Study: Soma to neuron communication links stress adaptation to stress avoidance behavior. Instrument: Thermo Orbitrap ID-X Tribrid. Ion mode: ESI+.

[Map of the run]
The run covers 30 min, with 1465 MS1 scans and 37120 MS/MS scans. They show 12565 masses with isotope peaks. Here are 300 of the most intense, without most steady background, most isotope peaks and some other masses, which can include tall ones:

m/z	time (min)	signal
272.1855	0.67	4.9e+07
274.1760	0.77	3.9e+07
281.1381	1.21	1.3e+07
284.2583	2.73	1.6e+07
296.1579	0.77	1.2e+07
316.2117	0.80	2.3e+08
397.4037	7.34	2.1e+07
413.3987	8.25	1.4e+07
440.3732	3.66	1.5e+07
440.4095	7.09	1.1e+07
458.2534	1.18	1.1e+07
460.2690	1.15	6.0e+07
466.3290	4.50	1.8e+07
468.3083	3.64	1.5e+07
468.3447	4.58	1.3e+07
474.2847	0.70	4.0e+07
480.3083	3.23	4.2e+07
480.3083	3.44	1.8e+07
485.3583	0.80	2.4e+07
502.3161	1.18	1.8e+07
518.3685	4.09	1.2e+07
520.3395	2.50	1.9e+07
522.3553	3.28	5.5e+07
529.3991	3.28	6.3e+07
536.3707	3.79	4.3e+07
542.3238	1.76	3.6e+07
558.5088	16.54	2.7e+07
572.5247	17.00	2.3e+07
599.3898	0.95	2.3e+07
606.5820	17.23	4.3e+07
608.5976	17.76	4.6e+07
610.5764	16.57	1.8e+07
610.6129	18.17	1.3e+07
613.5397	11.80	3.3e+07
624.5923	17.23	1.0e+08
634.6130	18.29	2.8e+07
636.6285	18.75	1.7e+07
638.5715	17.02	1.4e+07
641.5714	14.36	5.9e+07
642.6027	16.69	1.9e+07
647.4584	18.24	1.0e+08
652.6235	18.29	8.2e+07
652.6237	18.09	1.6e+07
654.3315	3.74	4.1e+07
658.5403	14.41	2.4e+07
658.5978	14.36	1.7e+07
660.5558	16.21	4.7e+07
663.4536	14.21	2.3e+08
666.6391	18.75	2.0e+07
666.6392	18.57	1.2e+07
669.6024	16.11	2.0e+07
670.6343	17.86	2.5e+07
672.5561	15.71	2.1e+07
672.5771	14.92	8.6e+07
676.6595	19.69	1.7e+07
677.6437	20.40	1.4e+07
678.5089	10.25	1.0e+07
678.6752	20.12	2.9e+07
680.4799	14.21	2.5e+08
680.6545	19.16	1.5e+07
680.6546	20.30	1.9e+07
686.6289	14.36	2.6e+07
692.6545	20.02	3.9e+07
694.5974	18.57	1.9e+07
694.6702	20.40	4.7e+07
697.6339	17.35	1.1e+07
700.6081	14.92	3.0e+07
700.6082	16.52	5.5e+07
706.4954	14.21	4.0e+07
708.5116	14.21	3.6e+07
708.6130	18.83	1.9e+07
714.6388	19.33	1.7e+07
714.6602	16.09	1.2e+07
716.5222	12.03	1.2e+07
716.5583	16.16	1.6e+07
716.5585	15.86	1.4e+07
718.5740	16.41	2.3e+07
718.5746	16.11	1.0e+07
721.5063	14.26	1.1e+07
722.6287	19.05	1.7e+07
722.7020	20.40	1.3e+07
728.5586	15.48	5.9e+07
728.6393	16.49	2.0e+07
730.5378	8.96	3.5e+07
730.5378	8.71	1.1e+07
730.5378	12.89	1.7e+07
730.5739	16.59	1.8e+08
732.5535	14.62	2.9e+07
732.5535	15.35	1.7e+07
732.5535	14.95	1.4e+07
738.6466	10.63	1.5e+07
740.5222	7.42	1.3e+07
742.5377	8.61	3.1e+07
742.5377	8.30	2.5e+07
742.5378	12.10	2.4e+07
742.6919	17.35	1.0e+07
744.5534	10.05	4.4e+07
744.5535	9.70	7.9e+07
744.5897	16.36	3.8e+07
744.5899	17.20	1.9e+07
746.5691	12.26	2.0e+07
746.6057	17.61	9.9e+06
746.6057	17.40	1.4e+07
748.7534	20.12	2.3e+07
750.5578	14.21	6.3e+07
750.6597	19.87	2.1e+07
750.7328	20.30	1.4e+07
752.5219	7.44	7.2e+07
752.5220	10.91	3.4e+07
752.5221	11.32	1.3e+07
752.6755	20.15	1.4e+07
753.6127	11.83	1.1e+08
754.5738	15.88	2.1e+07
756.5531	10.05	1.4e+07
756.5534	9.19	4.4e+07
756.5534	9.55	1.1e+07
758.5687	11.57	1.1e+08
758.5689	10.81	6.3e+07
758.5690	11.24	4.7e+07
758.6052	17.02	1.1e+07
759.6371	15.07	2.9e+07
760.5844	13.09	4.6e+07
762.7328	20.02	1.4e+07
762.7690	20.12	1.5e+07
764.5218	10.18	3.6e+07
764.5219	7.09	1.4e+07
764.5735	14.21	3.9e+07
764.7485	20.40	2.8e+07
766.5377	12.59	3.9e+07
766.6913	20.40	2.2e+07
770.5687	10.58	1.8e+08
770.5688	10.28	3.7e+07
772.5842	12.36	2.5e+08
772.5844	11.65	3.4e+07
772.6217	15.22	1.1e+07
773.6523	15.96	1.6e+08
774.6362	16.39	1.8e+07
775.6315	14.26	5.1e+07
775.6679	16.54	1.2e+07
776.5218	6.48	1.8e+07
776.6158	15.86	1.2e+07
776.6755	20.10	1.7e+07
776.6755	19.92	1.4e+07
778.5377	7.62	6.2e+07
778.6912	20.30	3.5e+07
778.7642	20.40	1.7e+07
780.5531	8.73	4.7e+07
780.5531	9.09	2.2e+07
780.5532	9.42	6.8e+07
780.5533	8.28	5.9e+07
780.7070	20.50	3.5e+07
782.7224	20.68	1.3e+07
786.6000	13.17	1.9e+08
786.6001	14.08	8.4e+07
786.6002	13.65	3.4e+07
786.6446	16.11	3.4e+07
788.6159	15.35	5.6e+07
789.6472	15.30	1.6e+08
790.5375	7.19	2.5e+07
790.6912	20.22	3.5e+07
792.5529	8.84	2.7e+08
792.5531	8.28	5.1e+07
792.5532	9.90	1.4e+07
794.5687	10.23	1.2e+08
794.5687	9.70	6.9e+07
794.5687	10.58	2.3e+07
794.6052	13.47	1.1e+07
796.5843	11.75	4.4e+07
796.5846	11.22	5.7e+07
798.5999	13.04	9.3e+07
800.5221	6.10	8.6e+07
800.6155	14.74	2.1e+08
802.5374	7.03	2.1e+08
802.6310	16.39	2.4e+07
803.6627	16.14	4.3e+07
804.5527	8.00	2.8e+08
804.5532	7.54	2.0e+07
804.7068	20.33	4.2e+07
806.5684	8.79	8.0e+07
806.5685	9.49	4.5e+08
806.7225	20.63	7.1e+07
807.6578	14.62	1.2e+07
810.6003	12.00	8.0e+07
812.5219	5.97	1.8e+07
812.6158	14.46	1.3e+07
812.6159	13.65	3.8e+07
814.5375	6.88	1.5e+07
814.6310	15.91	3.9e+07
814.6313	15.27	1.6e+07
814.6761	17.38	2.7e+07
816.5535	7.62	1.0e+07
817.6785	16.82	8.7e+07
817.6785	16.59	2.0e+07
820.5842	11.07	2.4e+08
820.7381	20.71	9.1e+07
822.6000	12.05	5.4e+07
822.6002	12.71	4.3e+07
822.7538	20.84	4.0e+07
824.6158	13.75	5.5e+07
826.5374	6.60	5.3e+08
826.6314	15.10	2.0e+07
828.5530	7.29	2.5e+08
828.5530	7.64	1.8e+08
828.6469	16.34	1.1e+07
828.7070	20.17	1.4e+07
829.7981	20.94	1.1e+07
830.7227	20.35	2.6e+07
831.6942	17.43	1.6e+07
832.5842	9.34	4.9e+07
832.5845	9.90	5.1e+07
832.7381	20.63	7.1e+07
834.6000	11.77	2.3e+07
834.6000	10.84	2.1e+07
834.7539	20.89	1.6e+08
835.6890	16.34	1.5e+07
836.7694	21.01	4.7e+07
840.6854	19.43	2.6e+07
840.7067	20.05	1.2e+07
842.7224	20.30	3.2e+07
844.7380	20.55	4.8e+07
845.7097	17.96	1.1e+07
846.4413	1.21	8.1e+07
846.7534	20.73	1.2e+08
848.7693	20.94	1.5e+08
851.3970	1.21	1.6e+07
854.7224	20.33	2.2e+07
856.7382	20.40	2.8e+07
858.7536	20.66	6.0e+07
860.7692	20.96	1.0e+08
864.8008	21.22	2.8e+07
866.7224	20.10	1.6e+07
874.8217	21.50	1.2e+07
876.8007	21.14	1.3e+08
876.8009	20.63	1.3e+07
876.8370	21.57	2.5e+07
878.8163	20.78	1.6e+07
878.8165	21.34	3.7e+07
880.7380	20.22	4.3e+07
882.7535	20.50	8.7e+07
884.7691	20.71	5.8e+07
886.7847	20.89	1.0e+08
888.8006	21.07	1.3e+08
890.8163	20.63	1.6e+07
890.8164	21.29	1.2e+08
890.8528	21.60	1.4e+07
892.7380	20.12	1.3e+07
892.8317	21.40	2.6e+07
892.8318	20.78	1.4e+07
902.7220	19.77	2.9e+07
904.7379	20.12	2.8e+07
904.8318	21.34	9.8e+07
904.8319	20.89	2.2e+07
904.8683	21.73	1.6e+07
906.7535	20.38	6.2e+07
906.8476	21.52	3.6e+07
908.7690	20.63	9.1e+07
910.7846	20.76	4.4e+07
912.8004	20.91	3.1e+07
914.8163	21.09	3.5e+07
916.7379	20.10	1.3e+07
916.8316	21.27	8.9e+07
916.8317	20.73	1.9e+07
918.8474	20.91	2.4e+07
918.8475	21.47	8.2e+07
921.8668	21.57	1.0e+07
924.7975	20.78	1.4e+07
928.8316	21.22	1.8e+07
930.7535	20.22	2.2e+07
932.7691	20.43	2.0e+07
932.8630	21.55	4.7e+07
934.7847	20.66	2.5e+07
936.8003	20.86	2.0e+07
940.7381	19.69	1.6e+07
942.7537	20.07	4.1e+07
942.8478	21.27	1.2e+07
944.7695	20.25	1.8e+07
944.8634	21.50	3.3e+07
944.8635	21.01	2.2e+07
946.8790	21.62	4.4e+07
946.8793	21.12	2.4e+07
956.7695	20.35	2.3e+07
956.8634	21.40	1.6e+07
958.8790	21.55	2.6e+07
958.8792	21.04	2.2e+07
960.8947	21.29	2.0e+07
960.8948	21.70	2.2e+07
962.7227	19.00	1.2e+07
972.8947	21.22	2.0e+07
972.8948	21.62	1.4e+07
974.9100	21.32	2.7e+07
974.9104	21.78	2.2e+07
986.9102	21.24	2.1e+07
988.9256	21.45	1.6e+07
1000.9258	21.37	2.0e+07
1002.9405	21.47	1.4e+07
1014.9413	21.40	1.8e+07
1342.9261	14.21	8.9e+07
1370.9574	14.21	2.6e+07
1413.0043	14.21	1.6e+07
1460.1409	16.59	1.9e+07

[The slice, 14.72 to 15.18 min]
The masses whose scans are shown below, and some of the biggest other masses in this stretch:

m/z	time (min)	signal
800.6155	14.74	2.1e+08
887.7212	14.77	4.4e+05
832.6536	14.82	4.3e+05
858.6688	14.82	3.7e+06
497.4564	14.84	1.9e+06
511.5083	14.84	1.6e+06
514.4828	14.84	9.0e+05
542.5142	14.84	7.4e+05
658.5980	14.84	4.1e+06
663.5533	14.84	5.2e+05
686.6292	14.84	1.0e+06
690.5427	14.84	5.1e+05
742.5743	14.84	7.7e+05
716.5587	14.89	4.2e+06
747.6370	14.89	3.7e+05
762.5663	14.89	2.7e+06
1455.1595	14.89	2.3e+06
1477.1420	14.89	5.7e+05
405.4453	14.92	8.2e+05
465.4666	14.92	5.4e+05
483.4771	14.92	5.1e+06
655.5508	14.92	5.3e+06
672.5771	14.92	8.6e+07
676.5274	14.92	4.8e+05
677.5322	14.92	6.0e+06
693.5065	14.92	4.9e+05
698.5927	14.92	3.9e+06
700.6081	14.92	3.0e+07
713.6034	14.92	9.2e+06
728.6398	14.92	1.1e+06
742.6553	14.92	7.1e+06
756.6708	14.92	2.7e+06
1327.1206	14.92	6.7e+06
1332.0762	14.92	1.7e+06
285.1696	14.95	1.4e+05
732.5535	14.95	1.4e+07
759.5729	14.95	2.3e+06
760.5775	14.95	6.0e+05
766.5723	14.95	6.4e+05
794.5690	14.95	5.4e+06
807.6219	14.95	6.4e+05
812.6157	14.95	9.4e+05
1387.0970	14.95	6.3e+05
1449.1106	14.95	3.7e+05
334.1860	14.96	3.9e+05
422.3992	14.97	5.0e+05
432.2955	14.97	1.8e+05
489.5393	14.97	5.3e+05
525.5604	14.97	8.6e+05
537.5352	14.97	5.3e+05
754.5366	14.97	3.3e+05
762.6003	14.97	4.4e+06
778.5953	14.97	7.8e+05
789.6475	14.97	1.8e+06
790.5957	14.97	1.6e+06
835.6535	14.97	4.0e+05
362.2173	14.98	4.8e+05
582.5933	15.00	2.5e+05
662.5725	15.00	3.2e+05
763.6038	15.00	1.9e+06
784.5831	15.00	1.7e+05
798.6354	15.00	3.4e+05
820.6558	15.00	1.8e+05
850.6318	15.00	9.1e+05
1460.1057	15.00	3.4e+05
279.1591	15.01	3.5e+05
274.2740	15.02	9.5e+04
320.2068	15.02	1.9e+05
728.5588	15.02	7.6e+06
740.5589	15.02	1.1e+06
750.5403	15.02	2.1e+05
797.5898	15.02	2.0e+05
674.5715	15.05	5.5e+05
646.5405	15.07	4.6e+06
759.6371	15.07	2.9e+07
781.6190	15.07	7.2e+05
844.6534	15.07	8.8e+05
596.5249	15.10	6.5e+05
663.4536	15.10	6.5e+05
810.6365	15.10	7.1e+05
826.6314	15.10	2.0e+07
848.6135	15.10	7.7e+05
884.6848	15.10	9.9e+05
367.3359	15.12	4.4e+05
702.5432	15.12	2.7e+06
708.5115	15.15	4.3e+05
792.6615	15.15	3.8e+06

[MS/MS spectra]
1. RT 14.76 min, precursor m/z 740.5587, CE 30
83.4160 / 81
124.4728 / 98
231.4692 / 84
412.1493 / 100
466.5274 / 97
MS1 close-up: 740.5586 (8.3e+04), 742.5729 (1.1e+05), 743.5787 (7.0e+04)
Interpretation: Best ion formula, uncertain: C42H79NO7P+. A better scan would help confirm this. Some main peaks are unassigned, so the spectrum may be mixed.

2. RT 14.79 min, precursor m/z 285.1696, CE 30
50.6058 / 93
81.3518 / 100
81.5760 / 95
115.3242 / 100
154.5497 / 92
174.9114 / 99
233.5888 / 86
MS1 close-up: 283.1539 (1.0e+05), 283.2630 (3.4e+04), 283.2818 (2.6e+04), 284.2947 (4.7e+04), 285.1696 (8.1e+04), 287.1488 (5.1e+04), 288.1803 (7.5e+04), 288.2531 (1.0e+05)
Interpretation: Best ion formula, uncertain: C15H25O5+. Another ion of the same compound would help confirm this. Some main peaks are unassigned, so the spectrum may be mixed.

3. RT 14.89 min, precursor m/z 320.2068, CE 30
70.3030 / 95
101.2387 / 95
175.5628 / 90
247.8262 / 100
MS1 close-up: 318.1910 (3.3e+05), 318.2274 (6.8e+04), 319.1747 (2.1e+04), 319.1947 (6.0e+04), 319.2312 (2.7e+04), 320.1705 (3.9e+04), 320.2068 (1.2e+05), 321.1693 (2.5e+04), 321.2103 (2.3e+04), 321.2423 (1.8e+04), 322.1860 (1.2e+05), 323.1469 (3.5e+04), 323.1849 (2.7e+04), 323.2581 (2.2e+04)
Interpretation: Best ion formula, uncertain: C15H30NO6+. Another ion of the same compound would help confirm this. Some main peaks are unassigned, so the spectrum may be mixed.

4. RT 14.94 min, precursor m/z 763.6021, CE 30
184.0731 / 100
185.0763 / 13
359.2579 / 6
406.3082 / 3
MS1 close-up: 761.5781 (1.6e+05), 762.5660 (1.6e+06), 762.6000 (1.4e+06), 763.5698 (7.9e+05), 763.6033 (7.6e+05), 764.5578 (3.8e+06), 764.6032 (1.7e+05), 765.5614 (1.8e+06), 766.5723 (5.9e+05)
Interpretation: Likely the lipid PC 34:0 (C42H84NO8P, [M+H]+). What was isolated is the M+1 isotope of that ion. The spectrum may be mixed.

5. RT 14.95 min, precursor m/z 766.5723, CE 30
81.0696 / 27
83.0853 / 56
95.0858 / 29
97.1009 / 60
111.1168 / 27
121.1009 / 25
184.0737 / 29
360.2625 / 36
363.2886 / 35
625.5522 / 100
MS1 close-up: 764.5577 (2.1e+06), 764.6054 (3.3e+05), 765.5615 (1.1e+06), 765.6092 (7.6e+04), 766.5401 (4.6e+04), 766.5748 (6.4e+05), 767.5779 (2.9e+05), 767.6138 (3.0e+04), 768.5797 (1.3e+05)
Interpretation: Best ion formula, uncertain: C44H81NO7P+. A better scan would help confirm this.
Assigned peaks:
  625.5522 = C42H73O3+
  363.2886 = C23H39O3+
  184.0737 = C5H15NO4P+
  121.1009 = C9H13+
  111.1168 = C8H15+
  97.1009 = C7H13+
  95.0858 = C7H11+
  83.0853 = C6H11+
  81.0696 = C6H9+

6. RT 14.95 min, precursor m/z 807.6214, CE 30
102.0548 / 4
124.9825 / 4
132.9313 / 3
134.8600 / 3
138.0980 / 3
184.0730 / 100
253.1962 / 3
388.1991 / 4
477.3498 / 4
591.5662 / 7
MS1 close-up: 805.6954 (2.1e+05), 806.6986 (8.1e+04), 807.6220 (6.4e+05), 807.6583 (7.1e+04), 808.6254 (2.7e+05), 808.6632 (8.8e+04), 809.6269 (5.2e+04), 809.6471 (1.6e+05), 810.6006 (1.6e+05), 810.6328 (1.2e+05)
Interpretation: Likely the lipid PS O-37:1 (C43H84NO9P, [M+NH4]+). A better scan would help confirm this.
Assigned peaks:
  184.0730 = C5H15NO4P+

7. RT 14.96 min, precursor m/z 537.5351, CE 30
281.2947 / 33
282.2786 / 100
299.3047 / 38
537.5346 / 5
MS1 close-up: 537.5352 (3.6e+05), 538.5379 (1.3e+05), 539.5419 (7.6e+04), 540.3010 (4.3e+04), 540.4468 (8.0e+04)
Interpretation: [M+H]+ of C34H68N2O2; probably N-[2-(hexadecanoylamino)ethyl]hexadecanamide, CCCCCCCCCCCCCCCC(=O)NCCNC(=O)CCCCCCCCCCCCCCC or a near isomer.
Assigned peaks:
  537.5346 = C34H69N2O2+ precursor
  299.3047 = C18H39N2O+
  282.2786 = C18H36NO+
  281.2947 = C18H37N2+

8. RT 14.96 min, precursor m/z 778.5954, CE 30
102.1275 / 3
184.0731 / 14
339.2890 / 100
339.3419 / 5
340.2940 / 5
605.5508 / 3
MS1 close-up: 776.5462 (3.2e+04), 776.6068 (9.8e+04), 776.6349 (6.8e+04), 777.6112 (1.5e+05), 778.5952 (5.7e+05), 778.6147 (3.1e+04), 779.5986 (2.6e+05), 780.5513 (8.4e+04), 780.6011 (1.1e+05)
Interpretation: Likely formula C42H84NO9P ([M+H]+, ion C42H85NO9P+). A better scan would help confirm this.
Assigned peaks:
  339.2890 = C21H39O3+
  184.0731 = C5H15NO4P+

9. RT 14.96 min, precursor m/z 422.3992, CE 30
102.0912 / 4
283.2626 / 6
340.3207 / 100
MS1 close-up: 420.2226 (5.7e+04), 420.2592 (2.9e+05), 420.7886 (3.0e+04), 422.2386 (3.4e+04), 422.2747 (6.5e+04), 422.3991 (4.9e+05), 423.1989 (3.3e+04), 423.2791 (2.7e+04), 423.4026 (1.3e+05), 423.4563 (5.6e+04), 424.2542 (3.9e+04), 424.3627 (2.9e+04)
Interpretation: Best ion formula, uncertain: C27H52NO2+.
Assigned peaks:
  340.3207 = C21H42NO2+ (C6H10 lost)
  283.2626 = C18H35O2+
  102.0912 = C5H12NO+

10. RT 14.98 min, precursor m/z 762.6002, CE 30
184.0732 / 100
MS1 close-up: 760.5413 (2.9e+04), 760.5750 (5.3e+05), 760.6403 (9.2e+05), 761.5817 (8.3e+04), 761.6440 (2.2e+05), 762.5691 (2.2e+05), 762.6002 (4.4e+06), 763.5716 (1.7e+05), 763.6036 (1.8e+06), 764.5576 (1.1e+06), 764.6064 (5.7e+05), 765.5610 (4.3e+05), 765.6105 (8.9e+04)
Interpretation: Likely formula C42H84NO8P ([M+H]+, ion C42H85NO8P+).
Assigned peaks:
  184.0732 = C5H15NO4P+

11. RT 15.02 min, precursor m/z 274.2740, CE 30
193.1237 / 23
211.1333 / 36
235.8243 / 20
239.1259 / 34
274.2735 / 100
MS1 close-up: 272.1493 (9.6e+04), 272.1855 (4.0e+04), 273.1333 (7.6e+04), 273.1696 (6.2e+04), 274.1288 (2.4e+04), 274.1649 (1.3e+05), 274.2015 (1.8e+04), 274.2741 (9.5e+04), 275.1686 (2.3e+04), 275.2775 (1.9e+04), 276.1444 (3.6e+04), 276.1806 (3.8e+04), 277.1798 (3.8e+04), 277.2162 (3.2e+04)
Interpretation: Best ion formula, uncertain: C16H36NO2+. Some main peaks are unassigned, so the spectrum may be mixed. The spectrum may be mixed.

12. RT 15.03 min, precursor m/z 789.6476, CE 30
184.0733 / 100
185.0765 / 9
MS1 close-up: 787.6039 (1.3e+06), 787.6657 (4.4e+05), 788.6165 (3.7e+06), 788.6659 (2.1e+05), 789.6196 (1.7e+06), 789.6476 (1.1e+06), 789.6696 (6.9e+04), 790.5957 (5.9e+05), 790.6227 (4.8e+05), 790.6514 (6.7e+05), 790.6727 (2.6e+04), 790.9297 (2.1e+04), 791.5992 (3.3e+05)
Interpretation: Best ion formula, uncertain: C44H90N2O7P+. The spectrum may be mixed.
Assigned peaks:
  184.0733 = C5H15NO4P+

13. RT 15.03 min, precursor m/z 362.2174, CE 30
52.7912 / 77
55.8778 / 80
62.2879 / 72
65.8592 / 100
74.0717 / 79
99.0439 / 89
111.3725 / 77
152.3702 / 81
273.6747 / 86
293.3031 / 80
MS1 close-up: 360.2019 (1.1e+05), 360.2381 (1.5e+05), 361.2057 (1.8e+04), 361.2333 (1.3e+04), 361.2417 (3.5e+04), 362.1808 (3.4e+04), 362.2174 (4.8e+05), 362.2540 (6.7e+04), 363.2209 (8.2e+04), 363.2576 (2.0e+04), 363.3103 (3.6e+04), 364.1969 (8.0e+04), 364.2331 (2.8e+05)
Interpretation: Best ion formula, uncertain: C17H32NO7+. A better scan would help confirm this. Some main peaks are unassigned, so the spectrum may be mixed.

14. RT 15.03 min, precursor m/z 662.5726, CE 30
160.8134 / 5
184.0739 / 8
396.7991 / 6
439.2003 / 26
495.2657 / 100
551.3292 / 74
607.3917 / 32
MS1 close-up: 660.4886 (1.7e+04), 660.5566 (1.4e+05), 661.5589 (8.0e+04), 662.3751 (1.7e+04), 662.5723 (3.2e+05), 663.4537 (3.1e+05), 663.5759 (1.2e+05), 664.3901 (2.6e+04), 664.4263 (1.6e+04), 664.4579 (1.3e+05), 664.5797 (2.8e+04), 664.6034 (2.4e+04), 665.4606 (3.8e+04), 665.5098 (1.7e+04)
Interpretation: The ion is C41H76NO5+. Some main peaks are unassigned, so the spectrum may be mixed.

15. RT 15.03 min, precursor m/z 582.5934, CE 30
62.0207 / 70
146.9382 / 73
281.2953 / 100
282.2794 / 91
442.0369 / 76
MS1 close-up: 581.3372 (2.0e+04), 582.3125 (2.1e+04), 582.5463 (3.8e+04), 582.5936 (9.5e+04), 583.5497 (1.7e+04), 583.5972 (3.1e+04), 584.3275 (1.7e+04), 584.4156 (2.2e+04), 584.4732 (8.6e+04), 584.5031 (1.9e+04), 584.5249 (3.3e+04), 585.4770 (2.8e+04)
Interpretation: Best ion formula, uncertain: C36H76N3O2+. A better scan would help confirm this. Some main peaks are unassigned, so the spectrum may be mixed.

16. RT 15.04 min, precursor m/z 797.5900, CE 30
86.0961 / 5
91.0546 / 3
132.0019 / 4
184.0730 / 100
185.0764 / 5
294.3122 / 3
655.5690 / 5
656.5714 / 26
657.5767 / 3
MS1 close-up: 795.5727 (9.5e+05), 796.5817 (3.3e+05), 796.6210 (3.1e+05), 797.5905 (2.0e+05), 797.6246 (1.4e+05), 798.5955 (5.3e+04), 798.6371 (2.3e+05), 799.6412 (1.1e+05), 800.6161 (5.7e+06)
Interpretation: The ion is C45H83NO8P+. What was isolated is the M+1 isotope of that ion.

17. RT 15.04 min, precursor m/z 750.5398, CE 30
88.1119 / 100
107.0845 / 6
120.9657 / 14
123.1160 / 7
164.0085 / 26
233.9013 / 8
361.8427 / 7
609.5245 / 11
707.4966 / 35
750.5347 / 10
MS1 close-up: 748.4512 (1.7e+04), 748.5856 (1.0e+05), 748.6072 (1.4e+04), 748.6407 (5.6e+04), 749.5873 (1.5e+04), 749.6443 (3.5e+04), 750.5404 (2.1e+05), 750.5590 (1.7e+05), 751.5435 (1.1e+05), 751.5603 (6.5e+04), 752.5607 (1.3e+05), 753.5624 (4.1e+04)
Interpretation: Likely the lipid PE O-36:3 (C41H78NO7P, [M+Na]+).
Assigned peaks:
  750.5347 = C41H78NNaO7P+ precursor
  707.4966 = C39H73NaO7P+ (C2H5N lost)
  164.0085 = C2H8NNaO4P+
  123.1160 = C9H15+
  107.0845 = C8H11+
  88.1119 = C5H14N+

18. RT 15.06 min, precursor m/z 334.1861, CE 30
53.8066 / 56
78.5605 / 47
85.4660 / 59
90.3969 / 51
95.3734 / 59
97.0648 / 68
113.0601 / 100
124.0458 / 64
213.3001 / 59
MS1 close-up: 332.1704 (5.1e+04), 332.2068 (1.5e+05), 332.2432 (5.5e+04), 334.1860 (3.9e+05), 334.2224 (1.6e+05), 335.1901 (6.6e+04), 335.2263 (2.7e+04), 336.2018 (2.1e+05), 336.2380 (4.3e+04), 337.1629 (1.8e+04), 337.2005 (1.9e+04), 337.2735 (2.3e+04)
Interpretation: Best ion formula, uncertain: C15H28NO7+. Some main peaks are unassigned, so the spectrum may be mixed.

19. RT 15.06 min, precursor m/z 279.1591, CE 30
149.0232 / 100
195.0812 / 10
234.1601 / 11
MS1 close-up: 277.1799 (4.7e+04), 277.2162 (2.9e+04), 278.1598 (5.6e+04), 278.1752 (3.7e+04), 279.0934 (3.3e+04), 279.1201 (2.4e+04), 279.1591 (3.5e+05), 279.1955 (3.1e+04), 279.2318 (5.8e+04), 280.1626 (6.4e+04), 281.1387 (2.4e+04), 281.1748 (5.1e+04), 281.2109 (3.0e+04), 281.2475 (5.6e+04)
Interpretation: Likely formula C16H22O4 ([M+H]+, ion C16H23O4+).
Ranked candidates for C16H22O4 [M+H]+:
  Dibutyl phthalate, CCCCOC(=O)c1ccccc1C(=O)OCCCC, p=0.34
  Diisobutyl phthalate, CC(C)COC(=O)c1ccccc1C(=O)OCC(C)C, p=0.03
  Octyl hydrogen phthalate, CCCCCCCCOC(=O)c1ccccc1C(=O)O, p=0.03
  none of these, p=0.60
Assigned peaks:
  234.1601 = C15H22O2+•
  149.0232 = C8H5O3+

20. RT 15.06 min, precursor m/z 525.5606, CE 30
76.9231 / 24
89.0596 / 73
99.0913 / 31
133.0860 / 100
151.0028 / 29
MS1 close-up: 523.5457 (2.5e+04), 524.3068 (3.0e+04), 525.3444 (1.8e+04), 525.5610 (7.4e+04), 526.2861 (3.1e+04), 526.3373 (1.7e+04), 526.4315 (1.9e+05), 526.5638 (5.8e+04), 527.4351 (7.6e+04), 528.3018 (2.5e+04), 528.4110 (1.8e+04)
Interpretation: By mass alone: 133.0860 C6H13O3+, 99.0913 C5H11N2+, 89.0596 C4H9O2+. Commonly read as 133.0860 (polyethylene glycol unit), 89.0596 (polyethylene glycol unit), though other structures fit. No confident formula. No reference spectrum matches.

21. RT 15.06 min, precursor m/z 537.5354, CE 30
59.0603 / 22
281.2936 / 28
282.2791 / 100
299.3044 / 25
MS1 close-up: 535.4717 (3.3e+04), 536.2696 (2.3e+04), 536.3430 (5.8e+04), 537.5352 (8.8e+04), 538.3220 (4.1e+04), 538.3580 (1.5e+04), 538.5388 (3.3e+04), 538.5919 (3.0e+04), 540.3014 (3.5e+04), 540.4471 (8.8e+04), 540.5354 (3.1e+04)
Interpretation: [M+H]+ of C34H68N2O2; a weak lead is N-[2-(hexadecanoylamino)ethyl]hexadecanamide, CCCCCCCCCCCCCCCC(=O)NCCNC(=O)CCCCCCCCCCCCCCC or something close to it.
Assigned peaks:
  299.3044 = C18H39N2O+
  282.2791 = C18H36NO+
  281.2936 = C18H37N2+
  59.0603 = C2H7N2+

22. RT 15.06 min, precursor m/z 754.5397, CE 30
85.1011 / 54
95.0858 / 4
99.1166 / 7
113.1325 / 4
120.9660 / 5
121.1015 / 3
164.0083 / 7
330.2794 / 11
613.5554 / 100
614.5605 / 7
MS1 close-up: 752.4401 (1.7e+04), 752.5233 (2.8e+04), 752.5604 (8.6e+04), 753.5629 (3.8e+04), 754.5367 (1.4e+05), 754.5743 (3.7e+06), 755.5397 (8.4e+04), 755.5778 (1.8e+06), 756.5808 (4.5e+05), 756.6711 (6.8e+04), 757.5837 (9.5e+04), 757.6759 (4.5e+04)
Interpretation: By mass alone: 99.1166 C7H15+, 85.1011 C6H13+. No confident formula. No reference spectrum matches. The spectrum may be mixed.

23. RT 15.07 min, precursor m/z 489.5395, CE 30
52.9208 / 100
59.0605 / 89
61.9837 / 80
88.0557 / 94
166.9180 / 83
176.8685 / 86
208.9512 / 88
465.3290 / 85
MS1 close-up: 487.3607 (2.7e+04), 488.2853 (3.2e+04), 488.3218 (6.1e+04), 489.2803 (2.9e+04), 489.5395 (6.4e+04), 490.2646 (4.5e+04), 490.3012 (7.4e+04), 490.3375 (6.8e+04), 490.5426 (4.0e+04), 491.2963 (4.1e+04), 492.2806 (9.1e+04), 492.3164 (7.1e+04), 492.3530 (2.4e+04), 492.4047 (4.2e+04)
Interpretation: Reads as inorganic or metal-containing ion. The spectrum may be mixed.

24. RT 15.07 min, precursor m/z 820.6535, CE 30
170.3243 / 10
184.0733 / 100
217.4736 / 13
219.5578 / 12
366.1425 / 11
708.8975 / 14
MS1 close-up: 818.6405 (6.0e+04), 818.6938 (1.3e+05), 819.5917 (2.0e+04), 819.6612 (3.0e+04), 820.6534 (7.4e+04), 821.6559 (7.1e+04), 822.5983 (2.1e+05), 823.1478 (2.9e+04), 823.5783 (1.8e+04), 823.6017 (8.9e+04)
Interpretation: Best ion formula, uncertain: C44H91N3O8P+. Another ion of the same compound would help confirm this.
Assigned peaks:
  366.1425 = C13H25N3O7P+
  184.0733 = C5H15NO4P+

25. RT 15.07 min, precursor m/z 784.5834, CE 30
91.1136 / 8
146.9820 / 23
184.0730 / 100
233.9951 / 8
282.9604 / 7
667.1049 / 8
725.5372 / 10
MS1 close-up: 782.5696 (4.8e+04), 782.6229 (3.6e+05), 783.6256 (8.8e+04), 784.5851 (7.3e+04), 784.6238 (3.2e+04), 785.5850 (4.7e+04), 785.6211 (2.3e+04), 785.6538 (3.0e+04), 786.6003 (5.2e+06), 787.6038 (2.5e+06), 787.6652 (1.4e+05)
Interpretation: Appears at about the same time as scan 10, and together they fit one molecule, C42H84NO8P, as [M+H]+ there and [M+Na]+ here. From this scan alone: Best ion formula, uncertain: C44H83NO8P+.
Assigned peaks:
  184.0730 = C5H15NO4P+

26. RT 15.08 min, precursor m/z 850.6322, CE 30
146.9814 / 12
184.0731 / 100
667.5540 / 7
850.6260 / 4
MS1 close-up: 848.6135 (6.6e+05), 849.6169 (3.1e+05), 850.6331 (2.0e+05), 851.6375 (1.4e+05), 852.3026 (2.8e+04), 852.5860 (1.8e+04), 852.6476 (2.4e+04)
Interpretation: Likely formula C49H88NO8P ([M+H]+, ion C49H89NO8P+).
Assigned peaks:
  850.6260 = C49H89NO8P+ precursor
  184.0731 = C5H15NO4P+

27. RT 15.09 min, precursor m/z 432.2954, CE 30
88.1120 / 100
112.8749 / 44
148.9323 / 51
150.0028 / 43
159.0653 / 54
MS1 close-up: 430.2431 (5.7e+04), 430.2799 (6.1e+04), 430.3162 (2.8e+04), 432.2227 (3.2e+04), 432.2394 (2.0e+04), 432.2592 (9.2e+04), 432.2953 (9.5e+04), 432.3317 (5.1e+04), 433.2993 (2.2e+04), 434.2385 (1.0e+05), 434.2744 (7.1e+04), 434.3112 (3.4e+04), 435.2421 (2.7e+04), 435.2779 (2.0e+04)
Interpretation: Best ion formula, uncertain: C22H42NO7+. The spectrum may be mixed.
Assigned peaks:
  159.0653 = C7H11O4+
  150.0028 = C3H4NO6+
  88.1120 = C5H14N+

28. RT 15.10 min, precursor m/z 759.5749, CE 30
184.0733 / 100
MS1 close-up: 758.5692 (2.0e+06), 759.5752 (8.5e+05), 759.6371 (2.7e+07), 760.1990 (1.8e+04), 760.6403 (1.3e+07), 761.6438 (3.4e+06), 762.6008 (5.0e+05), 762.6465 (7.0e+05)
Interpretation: Likely the lipid PC 34:2 (C42H80NO8P, [M+H]+). What was isolated is the M+1 isotope of that ion. The spectrum may be mixed.

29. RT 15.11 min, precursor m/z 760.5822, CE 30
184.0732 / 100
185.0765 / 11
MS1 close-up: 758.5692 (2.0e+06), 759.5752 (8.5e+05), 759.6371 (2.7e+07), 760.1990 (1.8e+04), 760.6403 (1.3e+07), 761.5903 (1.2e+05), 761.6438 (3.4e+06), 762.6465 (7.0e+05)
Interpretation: Likely formula C42H82NO8P ([M+H]+, ion C42H83NO8P+).
Assigned peaks:
  184.0732 = C5H15NO4P+

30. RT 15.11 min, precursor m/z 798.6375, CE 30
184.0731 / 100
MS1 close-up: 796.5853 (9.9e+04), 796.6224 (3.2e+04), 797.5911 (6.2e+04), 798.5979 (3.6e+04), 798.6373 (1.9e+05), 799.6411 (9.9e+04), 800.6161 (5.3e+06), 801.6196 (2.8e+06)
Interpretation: [M+H]+ of PC O-38:3, C46H88NO7P (rule-based lipid annotation).
Assigned peaks:
  184.0731 = C5H15NO4P+

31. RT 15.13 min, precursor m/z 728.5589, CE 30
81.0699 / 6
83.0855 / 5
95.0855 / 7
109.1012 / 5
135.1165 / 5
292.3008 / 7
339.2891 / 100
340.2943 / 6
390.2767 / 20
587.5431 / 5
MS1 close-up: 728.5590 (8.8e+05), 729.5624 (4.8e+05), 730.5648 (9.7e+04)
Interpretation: Elutes with scan 17, and together they fit one molecule, C41H78NO7P, as [M+Na]+ there and [M+H]+ here. So this ion is probably C41H79NO7P+.
Assigned peaks:
  390.2767 = C20H41NO4P+
  339.2891 = C21H39O3+
  135.1165 = C10H15+
  109.1012 = C8H13+
  95.0855 = C7H11+
  83.0855 = C6H11+
  81.0699 = C6H9+

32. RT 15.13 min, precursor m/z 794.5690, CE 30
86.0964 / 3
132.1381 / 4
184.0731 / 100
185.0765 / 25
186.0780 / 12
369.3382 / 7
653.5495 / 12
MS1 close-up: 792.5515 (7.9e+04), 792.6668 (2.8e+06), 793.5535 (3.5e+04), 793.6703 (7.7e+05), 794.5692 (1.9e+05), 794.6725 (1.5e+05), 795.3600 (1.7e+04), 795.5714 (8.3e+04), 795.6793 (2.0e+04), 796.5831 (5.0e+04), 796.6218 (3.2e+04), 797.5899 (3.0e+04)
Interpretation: The ion is C45H81NO8P+.
Assigned peaks:
  653.5495 = C43H73O4+
  184.0731 = C5H15NO4P+
  132.1381 = C7H18NO+

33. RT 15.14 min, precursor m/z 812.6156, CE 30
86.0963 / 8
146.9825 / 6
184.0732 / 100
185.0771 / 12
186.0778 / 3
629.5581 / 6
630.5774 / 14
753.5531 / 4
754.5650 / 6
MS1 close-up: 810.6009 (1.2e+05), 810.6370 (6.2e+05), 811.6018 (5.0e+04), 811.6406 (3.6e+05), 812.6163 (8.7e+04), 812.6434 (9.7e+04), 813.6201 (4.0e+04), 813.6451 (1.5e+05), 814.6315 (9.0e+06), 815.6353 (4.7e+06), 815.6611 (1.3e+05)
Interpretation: Lipid PC 38:3 (C46H86NO8P, [M+H]+); chains and positions are not fixed.
Assigned peaks:
  184.0732 = C5H15NO4P+
  86.0963 = C5H12N+

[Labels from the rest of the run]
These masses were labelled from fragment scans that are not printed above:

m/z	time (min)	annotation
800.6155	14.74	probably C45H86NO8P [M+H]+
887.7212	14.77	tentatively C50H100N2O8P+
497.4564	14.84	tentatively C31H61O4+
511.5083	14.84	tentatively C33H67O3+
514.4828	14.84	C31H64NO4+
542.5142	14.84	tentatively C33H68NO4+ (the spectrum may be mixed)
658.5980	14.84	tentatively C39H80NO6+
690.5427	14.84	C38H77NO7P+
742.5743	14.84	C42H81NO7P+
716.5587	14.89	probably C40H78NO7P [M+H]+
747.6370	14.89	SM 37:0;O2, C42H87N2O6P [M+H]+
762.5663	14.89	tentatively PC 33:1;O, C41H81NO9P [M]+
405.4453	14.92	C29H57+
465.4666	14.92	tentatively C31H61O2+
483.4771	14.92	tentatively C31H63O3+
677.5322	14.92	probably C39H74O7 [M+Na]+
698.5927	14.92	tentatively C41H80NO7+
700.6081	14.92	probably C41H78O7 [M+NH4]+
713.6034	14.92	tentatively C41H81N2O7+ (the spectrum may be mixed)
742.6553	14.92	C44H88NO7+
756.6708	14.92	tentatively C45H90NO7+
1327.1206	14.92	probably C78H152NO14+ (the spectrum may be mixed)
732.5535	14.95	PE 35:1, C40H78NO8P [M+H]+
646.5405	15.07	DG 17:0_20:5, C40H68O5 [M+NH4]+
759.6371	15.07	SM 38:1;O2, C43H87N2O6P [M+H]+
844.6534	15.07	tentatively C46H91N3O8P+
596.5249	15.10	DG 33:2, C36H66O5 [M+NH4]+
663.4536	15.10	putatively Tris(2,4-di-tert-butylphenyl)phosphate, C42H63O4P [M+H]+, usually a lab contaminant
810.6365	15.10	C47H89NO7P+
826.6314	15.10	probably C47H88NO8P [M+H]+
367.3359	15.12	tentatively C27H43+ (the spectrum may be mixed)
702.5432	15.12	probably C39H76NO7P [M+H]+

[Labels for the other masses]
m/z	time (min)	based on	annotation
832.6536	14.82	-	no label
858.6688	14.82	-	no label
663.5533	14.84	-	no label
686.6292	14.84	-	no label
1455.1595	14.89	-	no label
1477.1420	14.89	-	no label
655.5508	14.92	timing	probably [M+H]+ of the molecule that gives 677.5322 (C39H74O7)
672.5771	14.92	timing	probably [M+NH4]+ of the molecule that gives 677.5322 (C39H74O7)
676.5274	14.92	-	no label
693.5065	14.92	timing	probably [M+K]+ of the molecule that gives 677.5322 (C39H74O7)
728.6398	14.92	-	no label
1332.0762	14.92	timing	probably [2M+Na]+ of the molecule that gives 677.5322 (C39H74O7)
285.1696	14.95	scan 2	tentatively C15H25O5+ (the spectrum may be mixed)
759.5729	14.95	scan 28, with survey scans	probably an isotope peak of 758.5690
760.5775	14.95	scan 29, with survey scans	probably an isotope peak of 758.5690, and not the ion that its scan alone suggests
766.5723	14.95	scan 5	tentatively C44H81NO7P+
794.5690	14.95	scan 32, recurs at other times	C45H81NO8P+ (perhaps background, or a peak's tail)
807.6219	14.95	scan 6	likely PS O-37:1, C43H84NO9P [M+NH4]+
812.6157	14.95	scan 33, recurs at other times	PC 38:3, C46H86NO8P [M+H]+ (perhaps background, or a peak's tail)
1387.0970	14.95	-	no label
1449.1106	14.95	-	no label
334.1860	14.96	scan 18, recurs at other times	tentatively C15H28NO7+ (the spectrum may be mixed) (perhaps background, or a peak's tail)
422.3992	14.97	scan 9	tentatively C27H52NO2+
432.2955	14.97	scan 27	tentatively C22H42NO7+ (the spectrum may be mixed)
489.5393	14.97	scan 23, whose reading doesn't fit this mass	no label
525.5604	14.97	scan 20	no label
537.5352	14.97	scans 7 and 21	likely N-[2-(hexadecanoylamino)ethyl]hexadecanamide or an isomer, C34H68N2O2 [M+H]+, usually a lab contaminant
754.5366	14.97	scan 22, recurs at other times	no label (perhaps background, or a peak's tail)
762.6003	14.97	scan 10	probably C42H84NO8P [M+H]+
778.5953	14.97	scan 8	probably C42H84NO9P [M+H]+
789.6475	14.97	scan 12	tentatively C44H90N2O7P+ (the spectrum may be mixed)
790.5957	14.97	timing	probably [M+H]+ of the molecule that gives 807.6219 (likely PS O-37:1)
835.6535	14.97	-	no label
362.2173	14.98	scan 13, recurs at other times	tentatively C17H32NO7+ (the spectrum may be mixed) (perhaps background, or a peak's tail)
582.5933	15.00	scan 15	tentatively C36H76N3O2+ (the spectrum may be mixed)
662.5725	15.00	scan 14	probably C41H76NO5+ (the spectrum may be mixed)
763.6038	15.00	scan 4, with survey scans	probably an isotope peak of 762.6003
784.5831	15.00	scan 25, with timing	tentatively C44H83NO8P+, though it may just be [M+Na]+ of the molecule that gives 762.6003 (C42H84NO8P)
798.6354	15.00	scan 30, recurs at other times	PC O-38:3, C46H88NO7P [M+H]+ (perhaps background, or a peak's tail)
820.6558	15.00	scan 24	tentatively C44H91N3O8P+
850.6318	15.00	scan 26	probably C49H88NO8P [M+H]+
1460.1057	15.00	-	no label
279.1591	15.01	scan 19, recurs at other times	probably C16H22O4 [M+H]+ (perhaps background, or a peak's tail)
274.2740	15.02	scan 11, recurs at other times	tentatively C16H36NO2+ (the spectrum may be mixed) (perhaps background, or a peak's tail)
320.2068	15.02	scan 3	tentatively C15H30NO6+ (the spectrum may be mixed)
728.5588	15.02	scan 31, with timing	probably [M+H]+ of the molecule that gives 750.5403 (likely PE O-36:3)
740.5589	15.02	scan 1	tentatively C42H79NO7P+ (the spectrum may be mixed)
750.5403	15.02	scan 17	likely PE O-36:3, C41H78NO7P [M+Na]+
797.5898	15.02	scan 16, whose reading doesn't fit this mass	no label
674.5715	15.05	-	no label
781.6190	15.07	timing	probably [M+Na]+ of the molecule that gives 759.6371 (SM 38:1;O2)
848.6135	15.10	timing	probably [M+Na]+ of the molecule that gives 826.6314 (C47H88NO8P)
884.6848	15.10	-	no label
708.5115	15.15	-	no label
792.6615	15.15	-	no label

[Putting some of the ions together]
- At 14.92 min, 5 masses probably come from one molecule, C39H74O7: 677.5322 [M+Na]+, 655.5508 [M+H]+, 672.5771 [M+NH4]+, 693.5065 [M+K]+ and 1332.0762 [2M+Na]+.
- At 14.95 min, 2 masses probably come from one molecule, likely PS O-37:1 (C43H84NO9P): 807.6219 [M+NH4]+ and 790.5957 [M+H]+.
- At 15.02 min, 2 masses probably come from one molecule, likely PE O-36:3 (C41H78NO7P): 750.5403 [M+Na]+ and 728.5588 [M+H]+.
- At 15.07 min, 2 masses probably come from one molecule, SM 38:1;O2 (C43H87N2O6P): 759.6371 [M+H]+ and 781.6190 [M+Na]+.
- At 15.10 min, 2 masses probably come from one molecule, C47H88NO8P: 826.6314 [M+H]+ and 848.6135 [M+Na]+.